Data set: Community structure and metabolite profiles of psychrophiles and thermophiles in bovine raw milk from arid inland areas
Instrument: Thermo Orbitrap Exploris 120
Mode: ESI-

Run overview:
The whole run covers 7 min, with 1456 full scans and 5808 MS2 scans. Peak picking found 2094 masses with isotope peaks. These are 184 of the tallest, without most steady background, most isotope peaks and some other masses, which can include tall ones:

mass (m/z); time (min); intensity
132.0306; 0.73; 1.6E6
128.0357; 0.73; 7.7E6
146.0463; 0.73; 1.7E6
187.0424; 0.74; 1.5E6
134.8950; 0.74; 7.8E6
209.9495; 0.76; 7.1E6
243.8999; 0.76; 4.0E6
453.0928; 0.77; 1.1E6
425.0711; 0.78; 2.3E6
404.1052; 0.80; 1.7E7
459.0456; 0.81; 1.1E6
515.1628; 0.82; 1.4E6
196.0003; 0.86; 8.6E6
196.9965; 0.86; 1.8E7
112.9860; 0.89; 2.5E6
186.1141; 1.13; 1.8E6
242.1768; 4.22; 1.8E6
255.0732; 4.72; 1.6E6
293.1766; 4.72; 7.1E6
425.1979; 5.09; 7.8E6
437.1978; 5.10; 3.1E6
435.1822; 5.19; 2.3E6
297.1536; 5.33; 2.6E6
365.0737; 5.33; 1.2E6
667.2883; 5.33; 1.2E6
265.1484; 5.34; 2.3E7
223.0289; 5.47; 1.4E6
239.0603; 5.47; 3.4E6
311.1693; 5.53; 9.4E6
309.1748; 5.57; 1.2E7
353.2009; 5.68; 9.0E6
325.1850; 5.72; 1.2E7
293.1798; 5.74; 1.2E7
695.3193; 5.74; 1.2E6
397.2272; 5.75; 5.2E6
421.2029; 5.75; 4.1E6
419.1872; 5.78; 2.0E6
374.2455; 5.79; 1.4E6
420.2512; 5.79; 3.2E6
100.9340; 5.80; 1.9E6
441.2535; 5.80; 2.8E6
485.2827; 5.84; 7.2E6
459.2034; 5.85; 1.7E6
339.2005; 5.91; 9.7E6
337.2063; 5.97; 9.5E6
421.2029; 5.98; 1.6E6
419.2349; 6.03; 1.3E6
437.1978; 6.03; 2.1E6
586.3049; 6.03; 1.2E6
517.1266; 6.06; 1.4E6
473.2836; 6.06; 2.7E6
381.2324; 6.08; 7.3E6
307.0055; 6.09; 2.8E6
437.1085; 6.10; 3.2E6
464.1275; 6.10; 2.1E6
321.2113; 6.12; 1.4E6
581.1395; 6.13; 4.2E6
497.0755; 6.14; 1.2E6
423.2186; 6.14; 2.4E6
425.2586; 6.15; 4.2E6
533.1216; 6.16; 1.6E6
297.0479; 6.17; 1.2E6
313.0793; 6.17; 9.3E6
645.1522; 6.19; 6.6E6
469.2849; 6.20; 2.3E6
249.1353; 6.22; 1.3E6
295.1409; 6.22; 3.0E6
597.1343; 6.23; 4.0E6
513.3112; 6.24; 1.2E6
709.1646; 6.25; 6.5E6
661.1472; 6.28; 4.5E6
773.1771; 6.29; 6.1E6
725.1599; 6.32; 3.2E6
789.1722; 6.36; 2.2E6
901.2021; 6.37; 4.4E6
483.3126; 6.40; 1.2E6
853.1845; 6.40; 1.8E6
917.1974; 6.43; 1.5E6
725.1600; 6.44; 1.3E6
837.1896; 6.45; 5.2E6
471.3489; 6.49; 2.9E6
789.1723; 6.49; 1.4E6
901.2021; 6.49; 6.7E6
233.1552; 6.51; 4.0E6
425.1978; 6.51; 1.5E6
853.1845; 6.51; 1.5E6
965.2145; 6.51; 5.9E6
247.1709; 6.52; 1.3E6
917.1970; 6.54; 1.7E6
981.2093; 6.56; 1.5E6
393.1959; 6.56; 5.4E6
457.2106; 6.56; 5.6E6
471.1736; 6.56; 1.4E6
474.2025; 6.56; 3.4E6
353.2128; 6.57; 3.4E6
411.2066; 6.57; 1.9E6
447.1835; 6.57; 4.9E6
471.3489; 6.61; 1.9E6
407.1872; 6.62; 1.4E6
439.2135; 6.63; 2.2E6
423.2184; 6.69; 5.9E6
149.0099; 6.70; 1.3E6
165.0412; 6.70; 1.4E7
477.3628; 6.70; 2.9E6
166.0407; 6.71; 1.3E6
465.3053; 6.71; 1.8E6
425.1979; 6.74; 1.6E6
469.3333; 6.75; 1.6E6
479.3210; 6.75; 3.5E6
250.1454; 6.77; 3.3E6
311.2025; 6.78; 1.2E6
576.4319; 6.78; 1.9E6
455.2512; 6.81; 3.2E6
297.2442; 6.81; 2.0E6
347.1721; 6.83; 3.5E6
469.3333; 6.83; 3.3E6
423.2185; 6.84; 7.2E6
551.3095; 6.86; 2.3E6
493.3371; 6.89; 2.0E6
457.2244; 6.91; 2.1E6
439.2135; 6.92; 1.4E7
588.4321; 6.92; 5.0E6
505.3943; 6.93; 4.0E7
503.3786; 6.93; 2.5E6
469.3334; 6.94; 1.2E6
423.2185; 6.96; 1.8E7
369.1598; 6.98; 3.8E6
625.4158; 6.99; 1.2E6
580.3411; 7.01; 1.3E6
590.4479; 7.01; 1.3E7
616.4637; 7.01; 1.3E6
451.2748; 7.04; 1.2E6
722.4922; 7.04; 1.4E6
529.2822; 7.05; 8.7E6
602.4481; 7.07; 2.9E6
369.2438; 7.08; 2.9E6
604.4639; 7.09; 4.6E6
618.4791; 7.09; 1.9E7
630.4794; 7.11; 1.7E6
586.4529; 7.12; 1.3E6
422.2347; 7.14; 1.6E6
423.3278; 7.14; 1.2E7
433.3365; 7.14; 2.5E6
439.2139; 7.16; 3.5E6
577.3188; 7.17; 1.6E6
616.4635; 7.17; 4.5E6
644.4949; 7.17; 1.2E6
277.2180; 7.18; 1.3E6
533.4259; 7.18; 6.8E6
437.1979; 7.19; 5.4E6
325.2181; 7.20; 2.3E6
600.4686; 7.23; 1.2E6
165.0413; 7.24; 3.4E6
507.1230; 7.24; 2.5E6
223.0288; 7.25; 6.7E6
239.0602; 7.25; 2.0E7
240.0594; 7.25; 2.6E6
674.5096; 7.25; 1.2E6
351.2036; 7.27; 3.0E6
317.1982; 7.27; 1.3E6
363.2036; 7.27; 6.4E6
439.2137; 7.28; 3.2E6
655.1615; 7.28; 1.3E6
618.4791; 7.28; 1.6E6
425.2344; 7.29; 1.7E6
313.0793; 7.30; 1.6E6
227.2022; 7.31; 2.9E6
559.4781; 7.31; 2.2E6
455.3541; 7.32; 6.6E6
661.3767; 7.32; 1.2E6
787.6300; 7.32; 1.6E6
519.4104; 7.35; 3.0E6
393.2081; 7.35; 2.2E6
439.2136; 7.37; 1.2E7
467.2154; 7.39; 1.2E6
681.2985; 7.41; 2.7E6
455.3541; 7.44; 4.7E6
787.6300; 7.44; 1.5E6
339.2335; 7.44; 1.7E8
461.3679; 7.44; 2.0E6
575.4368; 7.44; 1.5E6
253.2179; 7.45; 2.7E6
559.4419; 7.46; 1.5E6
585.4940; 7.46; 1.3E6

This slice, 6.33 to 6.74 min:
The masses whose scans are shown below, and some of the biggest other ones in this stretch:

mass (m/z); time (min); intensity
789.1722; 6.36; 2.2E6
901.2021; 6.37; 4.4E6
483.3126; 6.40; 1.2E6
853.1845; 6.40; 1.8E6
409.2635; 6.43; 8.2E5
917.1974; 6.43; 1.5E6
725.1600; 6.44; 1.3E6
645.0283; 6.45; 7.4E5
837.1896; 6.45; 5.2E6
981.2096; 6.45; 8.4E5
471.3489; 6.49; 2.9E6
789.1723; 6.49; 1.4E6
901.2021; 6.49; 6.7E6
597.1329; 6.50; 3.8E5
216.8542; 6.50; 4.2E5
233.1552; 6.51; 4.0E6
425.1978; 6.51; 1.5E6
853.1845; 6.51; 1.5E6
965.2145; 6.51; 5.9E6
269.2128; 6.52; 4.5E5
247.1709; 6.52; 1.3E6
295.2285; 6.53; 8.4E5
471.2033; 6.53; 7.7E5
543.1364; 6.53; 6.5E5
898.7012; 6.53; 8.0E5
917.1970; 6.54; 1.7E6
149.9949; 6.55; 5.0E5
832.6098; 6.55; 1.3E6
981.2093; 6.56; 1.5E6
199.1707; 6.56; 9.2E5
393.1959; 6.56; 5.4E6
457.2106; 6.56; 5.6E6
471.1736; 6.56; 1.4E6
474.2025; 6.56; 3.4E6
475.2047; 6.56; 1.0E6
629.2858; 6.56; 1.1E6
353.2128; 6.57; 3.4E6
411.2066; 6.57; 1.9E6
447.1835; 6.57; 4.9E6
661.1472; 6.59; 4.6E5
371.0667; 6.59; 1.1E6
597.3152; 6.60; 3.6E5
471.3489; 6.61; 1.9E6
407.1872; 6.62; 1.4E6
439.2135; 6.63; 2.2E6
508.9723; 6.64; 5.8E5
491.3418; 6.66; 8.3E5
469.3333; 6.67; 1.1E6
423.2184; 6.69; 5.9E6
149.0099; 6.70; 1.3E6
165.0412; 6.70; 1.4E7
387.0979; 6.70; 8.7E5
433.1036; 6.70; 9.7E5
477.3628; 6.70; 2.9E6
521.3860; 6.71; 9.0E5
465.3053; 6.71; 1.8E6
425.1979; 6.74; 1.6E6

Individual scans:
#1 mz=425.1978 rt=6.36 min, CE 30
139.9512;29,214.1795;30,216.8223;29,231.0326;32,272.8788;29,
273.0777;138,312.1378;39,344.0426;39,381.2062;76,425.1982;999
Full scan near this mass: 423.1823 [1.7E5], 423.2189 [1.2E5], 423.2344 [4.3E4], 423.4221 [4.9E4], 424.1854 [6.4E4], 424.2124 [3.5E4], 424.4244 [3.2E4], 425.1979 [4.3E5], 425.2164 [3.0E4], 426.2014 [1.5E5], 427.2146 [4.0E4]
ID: Ion C25H29O6-, likely [M-H]- of C25H30O6; structure open. This scan alone may not settle the call.
Ranked candidates for C25H30O6 [M-H]-: 22% Brasilianoid L, C=C1C2CC3(C)C(=C)C4(C(=O)OC(C)C4(O)C3=O)C2(C)CCC12C=CC(=O)OC2(C)C; 5% andilesin D, CC12CC34CCC5C(C)(C)OC(=O)C=CC5(C)C3CC(C)(C1=O)C41COC(=O)C1C2=O; 3% Isoaustinone, C=C1C2(C)CC3=C(C)C4(C=CC(=O)OC4(C)C)CCC3(C)C13C(=O)OC(C)C3(O)C2=O; 70% none of these
Assigned peaks: 273.0777 C15H13O5-; 312.1378 C19H20O4-•; 381.2062 C24H29O4- (CO2 lost); 425.1982 precursor

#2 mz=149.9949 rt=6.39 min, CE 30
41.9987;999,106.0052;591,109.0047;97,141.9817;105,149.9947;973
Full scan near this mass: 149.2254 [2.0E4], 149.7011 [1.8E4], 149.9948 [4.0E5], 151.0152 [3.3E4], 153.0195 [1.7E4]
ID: Ion C5N3O3-, likely [M-H]- of C5HN3O3; structure open.

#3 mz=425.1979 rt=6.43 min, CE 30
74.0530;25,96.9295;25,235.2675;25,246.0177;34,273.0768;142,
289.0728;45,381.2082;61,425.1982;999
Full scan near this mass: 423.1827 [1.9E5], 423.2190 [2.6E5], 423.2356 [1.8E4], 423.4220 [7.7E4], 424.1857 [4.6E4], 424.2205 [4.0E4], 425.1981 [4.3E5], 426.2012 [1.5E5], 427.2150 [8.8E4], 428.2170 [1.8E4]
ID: Tentative composition C25H29O6-.
Assigned peaks: 273.0768 C15H13O5-; 289.0728 C15H13O6-; 381.2082 C24H29O4- (CO2 lost); 425.1982 precursor

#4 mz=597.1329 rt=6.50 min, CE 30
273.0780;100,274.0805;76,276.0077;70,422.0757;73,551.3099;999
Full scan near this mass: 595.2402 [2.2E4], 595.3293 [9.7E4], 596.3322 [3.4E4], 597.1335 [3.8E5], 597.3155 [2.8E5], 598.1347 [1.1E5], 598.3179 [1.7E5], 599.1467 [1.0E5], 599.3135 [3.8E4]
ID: Tentative composition C34H26ClO8-. This ion alone may not settle the call. Much of the strong signal is not assigned to this ion.

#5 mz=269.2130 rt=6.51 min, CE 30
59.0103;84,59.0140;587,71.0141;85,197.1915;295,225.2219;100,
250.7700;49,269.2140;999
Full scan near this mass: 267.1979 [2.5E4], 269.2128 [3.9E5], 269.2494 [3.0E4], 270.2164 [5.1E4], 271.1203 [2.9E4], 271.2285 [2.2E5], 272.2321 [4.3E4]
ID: Tentative composition C16H29O3-.
Assigned peaks: 59.0140 C2H3O2-; 71.0141 C3H3O2-; 197.1915 C13H25O- (C3H4O2 lost); 225.2219 C15H29O- (CO2 lost); 269.2140 precursor

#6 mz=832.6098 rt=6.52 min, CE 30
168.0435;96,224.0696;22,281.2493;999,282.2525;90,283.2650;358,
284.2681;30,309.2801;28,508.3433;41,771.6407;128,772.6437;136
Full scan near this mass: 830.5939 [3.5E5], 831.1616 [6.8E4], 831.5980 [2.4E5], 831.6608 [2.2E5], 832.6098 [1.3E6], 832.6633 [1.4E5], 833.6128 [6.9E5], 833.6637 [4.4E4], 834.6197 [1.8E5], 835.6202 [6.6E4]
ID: [M+HCOO]- of PC 36:1, C44H86NO8P.
Assigned peaks: 168.0435 C4H11NO4P-; 281.2493 C18H33O2-; 283.2650 C18H35O2-; 508.3433 C25H51NO7P-

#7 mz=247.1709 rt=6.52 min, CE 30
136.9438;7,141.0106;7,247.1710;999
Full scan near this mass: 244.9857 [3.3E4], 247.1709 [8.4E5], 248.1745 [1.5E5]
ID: Tentative composition C16H23O2-. This ion alone may not settle the call.

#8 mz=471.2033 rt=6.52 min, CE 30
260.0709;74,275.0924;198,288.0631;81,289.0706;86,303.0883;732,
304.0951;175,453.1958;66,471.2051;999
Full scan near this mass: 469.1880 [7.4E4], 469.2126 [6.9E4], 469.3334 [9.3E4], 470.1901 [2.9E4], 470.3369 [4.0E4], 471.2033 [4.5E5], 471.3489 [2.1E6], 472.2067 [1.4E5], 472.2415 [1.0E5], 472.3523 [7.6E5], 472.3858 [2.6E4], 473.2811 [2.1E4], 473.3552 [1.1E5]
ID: Tentative composition C26H31O8-. The spectrum may be mixed.
Assigned peaks: 260.0709 C14H12O5-•; 275.0924 C15H15O5-; 303.0883 C16H15O6-; 304.0951 C16H16O6-•; 471.2051 precursor

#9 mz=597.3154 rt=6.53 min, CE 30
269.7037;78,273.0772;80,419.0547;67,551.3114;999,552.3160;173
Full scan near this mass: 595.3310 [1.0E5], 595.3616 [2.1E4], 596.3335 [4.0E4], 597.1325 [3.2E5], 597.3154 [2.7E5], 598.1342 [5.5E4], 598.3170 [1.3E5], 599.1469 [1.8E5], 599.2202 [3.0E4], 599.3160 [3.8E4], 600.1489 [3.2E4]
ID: Tentative composition C27H49O14-. This scan alone may not settle the call. The spectrum may be mixed.

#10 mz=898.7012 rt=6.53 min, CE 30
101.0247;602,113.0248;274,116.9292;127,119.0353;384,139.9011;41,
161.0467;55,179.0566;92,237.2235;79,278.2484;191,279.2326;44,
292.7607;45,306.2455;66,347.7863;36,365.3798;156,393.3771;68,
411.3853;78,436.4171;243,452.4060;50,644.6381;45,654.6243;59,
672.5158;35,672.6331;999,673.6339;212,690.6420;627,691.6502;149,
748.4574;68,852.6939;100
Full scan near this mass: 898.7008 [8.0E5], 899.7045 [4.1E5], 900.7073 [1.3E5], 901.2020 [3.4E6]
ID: The ion is C51H96NO11-. Class: Sphingolipids.
Assigned peaks: 101.0247 C4H5O3-; 113.0248 C5H5O3-; 119.0353 C4H7O4-; 161.0467 C6H9O5-; 179.0566 C6H11O6-; 237.2235 C16H29O-; 278.2484 C18H32NO-; 279.2326 C18H31O2-; 306.2455 C19H32NO2-; 365.3798 C25H49O-; 411.3853 C26H51O3-; 436.4171 C28H54NO2-; 644.6381 C43H82NO2-; 672.6331 C44H82NO3-; 690.6420 C44H84NO4-; 852.6939 C50H94NO9- (CH2O2 lost)

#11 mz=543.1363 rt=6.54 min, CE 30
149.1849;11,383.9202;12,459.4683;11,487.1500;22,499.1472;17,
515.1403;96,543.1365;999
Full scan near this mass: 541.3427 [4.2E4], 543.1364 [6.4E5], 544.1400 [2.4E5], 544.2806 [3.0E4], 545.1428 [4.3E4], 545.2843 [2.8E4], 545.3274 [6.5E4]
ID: Tentative composition C36H19N2O4-. This scan alone may not settle the call.
Ranked candidates for C36H20N2O4 [M-H]-: 20% O=C1c2ccc(-c3ccc4c(c3)C(=O)N(c3ccc5ccccc5c3)C4=O)cc2C(=O)N1c1ccc2ccccc2c1; 4% O=C1c2cc3ccccc3cc2C(=O)C1(c1ccncc1)C1(c2ccncc2)C(=O)c2cc3ccccc3cc2C1=O; 76% none of these
Assigned peaks: 499.1472 C35H19N2O2- (CO2 lost); 515.1403 C35H19N2O3- (CO lost); 543.1365 precursor

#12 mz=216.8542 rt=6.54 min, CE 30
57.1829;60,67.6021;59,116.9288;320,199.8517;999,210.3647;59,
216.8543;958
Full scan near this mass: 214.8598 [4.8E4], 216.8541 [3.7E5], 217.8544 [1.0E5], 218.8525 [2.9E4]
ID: Reads as inorganic or metal-containing ion.

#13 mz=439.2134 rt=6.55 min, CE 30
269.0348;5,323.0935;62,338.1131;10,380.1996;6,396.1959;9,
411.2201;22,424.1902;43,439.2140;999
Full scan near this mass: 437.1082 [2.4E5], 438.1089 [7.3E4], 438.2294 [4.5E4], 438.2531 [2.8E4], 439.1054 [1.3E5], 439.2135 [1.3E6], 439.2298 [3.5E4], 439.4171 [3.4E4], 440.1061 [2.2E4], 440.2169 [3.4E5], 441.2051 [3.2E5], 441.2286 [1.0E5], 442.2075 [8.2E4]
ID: Ion C26H31O6-, likely [M-H]- of C26H32O6; structure open.
Assigned peaks: 323.0935 C19H15O5-; 396.1959 C24H28O5-•; 411.2201 C25H31O5- (CO lost); 424.1902 C25H28O6-•; 439.2140 precursor

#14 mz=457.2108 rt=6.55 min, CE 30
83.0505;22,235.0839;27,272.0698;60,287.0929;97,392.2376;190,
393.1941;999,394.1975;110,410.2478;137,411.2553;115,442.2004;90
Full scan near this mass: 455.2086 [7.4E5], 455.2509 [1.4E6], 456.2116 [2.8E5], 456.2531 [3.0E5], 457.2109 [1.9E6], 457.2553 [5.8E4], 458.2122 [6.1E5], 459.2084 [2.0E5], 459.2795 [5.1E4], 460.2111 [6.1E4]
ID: Candidate ion formulas, none certain: C23H29N4O6-, score 0.28. Losses from the precursor: CH2O2 + H2O to 393.1941.

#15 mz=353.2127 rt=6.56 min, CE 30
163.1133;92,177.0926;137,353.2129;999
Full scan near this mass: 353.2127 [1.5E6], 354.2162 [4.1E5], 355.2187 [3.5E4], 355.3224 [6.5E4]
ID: Ion C23H29O3-, likely [M-H]- of C23H30O3; structure open. Class: Benzene and substituted derivatives.
Ranked candidates for C23H30O3 [M-H]-: 10% Cc1cc(Cc2cc(C)cc(C(C)(C)C=O)c2O)c(O)c(C(C)(C)C)c1 (in silico); 9% Cc1cc(C(C)(C)C)cc(Cc2cc(C(C)(C)C)cc(C=O)c2O)c1O; 4% Cc1cc(Cc2cc(C=O)cc(C(C)(C)C)c2O)c(O)c(C(C)(C)C)c1 (in silico); 3% bis(3-tert-butyl-2-hydroxy-5-methylphenyl)methanone, Cc1cc(C(=O)c2cc(C)cc(C(C)(C)C)c2O)c(O)c(C(C)(C)C)c1; 74% none of these
Assigned peaks: 163.1133 C11H15O-; 177.0926 C11H13O2-; 353.2129 precursor

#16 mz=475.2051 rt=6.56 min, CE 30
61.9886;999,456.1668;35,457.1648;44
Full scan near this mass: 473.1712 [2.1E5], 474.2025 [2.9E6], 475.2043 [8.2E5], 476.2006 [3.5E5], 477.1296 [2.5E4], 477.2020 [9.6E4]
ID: Candidate ion formulas, none certain: C28H28FN2O4-, score 0.09.

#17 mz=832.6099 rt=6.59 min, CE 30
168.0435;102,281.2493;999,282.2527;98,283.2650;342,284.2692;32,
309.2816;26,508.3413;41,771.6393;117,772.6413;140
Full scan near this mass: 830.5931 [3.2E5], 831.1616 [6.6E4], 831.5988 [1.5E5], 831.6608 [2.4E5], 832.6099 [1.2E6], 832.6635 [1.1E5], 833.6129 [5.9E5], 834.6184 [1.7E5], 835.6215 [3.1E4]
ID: [M+HCOO]- of PC 36:1, C44H86NO8P.
Assigned peaks: 168.0435 C4H11NO4P-; 281.2493 C18H33O2-; 283.2650 C18H35O2-; 508.3413 C25H51NO7P-

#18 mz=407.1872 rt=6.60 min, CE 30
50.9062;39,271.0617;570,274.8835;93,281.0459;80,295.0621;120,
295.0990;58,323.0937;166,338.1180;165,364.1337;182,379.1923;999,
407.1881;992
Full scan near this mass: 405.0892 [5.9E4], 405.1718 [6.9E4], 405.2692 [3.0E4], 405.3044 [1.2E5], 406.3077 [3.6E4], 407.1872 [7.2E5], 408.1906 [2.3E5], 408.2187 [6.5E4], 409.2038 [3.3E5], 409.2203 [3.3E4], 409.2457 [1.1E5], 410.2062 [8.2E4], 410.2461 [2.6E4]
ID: Ion C25H27O5-, likely [M-H]- of C25H28O5; structure open.
Assigned peaks: 271.0617 C15H11O5-; 281.0459 C16H9O5-; 295.0621 C17H11O5-; 295.0990 C18H15O4-; 323.0937 C19H15O5- (C6H12 lost); 338.1180 C20H18O5-•; 364.1337 C22H20O5-•; 379.1923 C24H27O4- (CO lost); 407.1881 precursor

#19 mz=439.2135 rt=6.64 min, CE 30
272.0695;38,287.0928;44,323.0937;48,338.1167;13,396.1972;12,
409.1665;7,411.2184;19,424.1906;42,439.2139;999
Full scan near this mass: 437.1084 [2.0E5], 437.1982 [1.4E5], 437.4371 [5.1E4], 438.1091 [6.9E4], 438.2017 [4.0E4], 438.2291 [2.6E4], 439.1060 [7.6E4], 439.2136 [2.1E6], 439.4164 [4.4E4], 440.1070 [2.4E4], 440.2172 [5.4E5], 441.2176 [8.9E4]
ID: Ion C26H31O6-, likely [M-H]- of C26H32O6; structure open.
Assigned peaks: 272.0695 C15H12O5-•; 287.0928 C16H15O5-; 323.0937 C19H15O5-; 338.1167 C20H18O5-•; 409.1665 C24H25O6- (C2H6 lost); 411.2184 C25H31O5- (CO lost); 424.1906 C25H28O6-•; 439.2139 precursor

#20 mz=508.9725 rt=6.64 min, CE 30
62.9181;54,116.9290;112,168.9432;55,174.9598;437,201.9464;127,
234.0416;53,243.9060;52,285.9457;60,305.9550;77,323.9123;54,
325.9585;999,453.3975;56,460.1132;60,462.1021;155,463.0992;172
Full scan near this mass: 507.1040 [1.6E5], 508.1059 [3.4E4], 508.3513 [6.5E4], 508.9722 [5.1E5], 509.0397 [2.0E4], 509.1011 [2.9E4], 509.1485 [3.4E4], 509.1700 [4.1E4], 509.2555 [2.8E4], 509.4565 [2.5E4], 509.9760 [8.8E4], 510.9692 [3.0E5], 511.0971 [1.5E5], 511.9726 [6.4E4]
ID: Reads as inorganic or metal-containing ion.

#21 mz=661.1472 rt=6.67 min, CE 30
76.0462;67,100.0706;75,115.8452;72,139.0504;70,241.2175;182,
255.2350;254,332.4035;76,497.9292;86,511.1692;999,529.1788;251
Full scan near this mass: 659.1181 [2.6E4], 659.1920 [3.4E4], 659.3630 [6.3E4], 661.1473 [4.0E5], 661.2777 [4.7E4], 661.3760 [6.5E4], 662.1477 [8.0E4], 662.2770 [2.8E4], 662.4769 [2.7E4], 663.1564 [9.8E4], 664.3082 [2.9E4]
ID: Candidate ion formulas, none certain: C23H33O22-, score 0.41.

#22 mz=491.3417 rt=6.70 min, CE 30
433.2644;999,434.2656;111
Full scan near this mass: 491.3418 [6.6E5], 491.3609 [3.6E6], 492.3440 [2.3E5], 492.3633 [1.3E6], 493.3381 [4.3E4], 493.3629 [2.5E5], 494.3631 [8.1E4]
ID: Candidate ion formulas, none certain: C26H51O6S-, score 0.29. The spectrum may be mixed.

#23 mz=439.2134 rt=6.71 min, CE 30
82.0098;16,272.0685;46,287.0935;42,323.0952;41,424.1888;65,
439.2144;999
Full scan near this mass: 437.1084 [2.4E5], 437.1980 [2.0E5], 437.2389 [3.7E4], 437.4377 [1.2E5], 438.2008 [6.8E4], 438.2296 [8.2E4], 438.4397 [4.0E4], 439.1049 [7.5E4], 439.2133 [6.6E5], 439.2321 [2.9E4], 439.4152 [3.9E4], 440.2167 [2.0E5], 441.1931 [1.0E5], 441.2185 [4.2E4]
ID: Ion C26H31O6-, likely [M-H]- of C26H32O6; structure open.
Assigned peaks: 272.0685 C15H12O5-•; 287.0935 C16H15O5-; 424.1888 C25H28O6-•; 439.2144 precursor

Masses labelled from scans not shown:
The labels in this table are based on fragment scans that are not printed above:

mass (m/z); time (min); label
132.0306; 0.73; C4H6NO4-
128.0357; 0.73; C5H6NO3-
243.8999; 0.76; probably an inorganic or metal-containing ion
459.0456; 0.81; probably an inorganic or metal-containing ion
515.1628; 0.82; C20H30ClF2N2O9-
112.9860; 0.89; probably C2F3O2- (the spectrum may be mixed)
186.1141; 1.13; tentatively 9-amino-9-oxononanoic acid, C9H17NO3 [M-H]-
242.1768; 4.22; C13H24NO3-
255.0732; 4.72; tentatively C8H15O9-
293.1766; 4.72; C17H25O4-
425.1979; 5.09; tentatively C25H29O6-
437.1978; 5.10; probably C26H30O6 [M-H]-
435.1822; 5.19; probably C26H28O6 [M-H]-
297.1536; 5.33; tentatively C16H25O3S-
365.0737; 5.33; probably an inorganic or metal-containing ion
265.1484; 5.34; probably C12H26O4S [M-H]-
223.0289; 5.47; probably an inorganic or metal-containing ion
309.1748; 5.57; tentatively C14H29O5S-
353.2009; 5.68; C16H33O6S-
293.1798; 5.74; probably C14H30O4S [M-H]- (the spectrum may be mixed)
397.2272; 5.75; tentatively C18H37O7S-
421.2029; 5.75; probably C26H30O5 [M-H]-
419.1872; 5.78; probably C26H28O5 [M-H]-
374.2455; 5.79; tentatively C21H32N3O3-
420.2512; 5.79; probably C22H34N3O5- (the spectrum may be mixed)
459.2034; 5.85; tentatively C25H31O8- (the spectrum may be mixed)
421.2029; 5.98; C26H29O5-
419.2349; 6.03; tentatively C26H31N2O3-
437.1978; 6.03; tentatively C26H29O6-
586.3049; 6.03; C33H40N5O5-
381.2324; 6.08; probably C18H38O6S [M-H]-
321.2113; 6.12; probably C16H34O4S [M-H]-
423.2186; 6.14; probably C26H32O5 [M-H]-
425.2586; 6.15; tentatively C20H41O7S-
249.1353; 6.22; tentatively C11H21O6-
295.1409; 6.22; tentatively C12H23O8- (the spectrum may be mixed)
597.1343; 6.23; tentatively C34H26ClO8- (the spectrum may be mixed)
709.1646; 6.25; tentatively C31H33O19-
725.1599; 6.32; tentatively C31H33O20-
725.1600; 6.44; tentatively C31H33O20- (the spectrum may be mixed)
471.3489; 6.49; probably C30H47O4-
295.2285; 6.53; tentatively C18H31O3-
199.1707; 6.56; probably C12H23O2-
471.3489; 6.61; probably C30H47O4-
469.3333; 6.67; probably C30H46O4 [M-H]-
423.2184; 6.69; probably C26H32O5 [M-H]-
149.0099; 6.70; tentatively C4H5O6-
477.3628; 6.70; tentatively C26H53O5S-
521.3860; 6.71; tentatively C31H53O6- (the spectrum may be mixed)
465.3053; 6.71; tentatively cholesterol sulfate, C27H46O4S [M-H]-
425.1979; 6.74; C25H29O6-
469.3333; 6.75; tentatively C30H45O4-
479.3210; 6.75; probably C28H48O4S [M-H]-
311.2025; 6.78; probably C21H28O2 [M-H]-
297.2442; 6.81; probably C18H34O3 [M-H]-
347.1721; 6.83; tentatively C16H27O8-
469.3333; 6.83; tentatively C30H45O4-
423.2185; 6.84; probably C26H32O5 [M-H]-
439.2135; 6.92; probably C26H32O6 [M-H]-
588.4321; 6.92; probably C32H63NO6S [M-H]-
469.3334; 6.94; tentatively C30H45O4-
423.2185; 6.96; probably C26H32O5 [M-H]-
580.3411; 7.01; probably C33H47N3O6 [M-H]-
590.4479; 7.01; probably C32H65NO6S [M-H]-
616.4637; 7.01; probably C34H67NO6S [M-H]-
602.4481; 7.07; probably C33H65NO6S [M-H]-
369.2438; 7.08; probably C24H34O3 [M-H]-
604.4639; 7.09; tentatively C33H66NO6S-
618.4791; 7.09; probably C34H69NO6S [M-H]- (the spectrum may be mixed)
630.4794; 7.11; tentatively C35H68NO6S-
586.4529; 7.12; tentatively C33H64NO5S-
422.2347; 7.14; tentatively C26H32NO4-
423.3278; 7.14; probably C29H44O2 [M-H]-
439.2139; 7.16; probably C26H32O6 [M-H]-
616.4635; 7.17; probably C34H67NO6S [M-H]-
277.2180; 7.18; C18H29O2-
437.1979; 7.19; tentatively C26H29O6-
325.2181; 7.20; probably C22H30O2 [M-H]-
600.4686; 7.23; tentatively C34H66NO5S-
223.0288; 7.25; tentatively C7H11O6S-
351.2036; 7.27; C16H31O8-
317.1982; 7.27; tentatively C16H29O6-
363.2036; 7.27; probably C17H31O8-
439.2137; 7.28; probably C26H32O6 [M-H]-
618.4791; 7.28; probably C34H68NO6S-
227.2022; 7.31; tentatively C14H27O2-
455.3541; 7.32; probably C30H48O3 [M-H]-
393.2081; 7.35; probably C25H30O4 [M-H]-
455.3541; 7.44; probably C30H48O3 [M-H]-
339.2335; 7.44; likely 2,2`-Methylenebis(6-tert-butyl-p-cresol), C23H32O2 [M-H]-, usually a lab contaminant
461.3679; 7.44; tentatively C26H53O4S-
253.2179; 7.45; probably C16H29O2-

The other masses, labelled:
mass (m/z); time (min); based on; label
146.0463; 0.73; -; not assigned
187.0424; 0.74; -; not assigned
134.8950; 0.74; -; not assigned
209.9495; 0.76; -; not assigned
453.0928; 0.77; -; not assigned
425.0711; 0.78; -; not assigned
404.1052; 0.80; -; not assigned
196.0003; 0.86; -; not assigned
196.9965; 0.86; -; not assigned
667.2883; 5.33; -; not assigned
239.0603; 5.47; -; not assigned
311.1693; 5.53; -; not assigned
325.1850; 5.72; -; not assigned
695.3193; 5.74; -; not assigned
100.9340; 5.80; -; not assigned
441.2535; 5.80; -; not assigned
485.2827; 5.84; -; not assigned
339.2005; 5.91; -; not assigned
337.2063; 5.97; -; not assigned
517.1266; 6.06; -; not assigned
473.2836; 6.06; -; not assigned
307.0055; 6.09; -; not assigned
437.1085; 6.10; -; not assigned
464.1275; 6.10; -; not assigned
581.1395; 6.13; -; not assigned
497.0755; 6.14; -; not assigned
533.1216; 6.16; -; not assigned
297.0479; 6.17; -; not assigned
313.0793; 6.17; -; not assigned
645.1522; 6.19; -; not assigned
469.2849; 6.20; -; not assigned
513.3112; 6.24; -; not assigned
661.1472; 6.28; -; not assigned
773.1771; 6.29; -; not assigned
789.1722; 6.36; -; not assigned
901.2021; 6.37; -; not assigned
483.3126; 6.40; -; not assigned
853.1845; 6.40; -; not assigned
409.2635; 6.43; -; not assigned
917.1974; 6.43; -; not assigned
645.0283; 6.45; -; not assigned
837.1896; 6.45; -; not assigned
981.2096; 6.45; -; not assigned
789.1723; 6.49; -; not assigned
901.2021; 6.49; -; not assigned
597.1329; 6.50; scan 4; tentatively C34H26ClO8- (the spectrum may be mixed)
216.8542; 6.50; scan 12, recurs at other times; probably an inorganic or metal-containing ion (perhaps background, or a peak's tail)
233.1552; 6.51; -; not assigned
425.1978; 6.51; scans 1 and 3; probably C25H30O6 [M-H]-
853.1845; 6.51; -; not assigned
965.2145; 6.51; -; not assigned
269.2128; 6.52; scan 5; tentatively C16H29O3-
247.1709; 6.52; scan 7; tentatively C16H23O2-
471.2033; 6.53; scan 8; tentatively C26H31O8- (the spectrum may be mixed)
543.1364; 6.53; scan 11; tentatively C36H19N2O4-
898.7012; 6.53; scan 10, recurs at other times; C51H96NO11- (perhaps background, or a peak's tail)
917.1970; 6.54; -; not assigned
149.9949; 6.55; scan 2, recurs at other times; probably C5HN3O3 [M-H]- (perhaps background, or a peak's tail)
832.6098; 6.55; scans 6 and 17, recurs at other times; PC 36:1, C44H86NO8P [M+HCOO]- (perhaps background, or a peak's tail)
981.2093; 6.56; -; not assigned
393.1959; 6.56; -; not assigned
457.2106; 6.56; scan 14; not assigned
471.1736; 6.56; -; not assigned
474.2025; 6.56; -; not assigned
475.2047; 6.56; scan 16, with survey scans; probably an isotope peak of 474.2025
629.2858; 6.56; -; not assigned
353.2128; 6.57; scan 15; probably C23H30O3 [M-H]-
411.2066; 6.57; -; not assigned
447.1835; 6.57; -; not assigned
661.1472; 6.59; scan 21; not assigned
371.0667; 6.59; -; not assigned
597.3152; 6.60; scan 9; tentatively C27H49O14- (the spectrum may be mixed)
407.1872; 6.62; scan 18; probably C25H28O5 [M-H]-
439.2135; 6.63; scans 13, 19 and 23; probably C26H32O6 [M-H]-
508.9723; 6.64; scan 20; probably an inorganic or metal-containing ion
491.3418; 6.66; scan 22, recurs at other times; not assigned (perhaps background, or a peak's tail)
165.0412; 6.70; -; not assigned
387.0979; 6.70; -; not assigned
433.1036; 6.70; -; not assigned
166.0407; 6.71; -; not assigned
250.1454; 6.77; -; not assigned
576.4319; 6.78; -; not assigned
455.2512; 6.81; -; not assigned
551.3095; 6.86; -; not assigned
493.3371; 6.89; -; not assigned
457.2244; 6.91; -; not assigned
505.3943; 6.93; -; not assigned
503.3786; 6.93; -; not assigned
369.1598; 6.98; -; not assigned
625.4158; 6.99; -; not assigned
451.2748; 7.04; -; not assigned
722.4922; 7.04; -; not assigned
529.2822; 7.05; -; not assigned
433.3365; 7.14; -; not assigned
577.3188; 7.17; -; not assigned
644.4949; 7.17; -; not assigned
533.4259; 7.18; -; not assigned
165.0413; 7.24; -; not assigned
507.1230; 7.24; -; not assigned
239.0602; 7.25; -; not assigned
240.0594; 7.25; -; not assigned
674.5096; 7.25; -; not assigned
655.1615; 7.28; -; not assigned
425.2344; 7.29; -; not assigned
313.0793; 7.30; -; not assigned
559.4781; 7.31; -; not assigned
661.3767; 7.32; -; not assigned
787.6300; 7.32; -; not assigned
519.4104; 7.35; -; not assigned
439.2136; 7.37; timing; probably [M+HCOO]- of the molecule that gives 393.2081 (C25H30O4)
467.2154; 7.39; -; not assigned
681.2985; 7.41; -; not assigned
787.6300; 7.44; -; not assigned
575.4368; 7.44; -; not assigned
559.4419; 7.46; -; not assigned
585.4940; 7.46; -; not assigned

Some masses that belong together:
- At 7.35 min, 2 masses probably come from one molecule, C25H30O4: 393.2081 [M-H]- and 439.2136 [M+HCOO]-.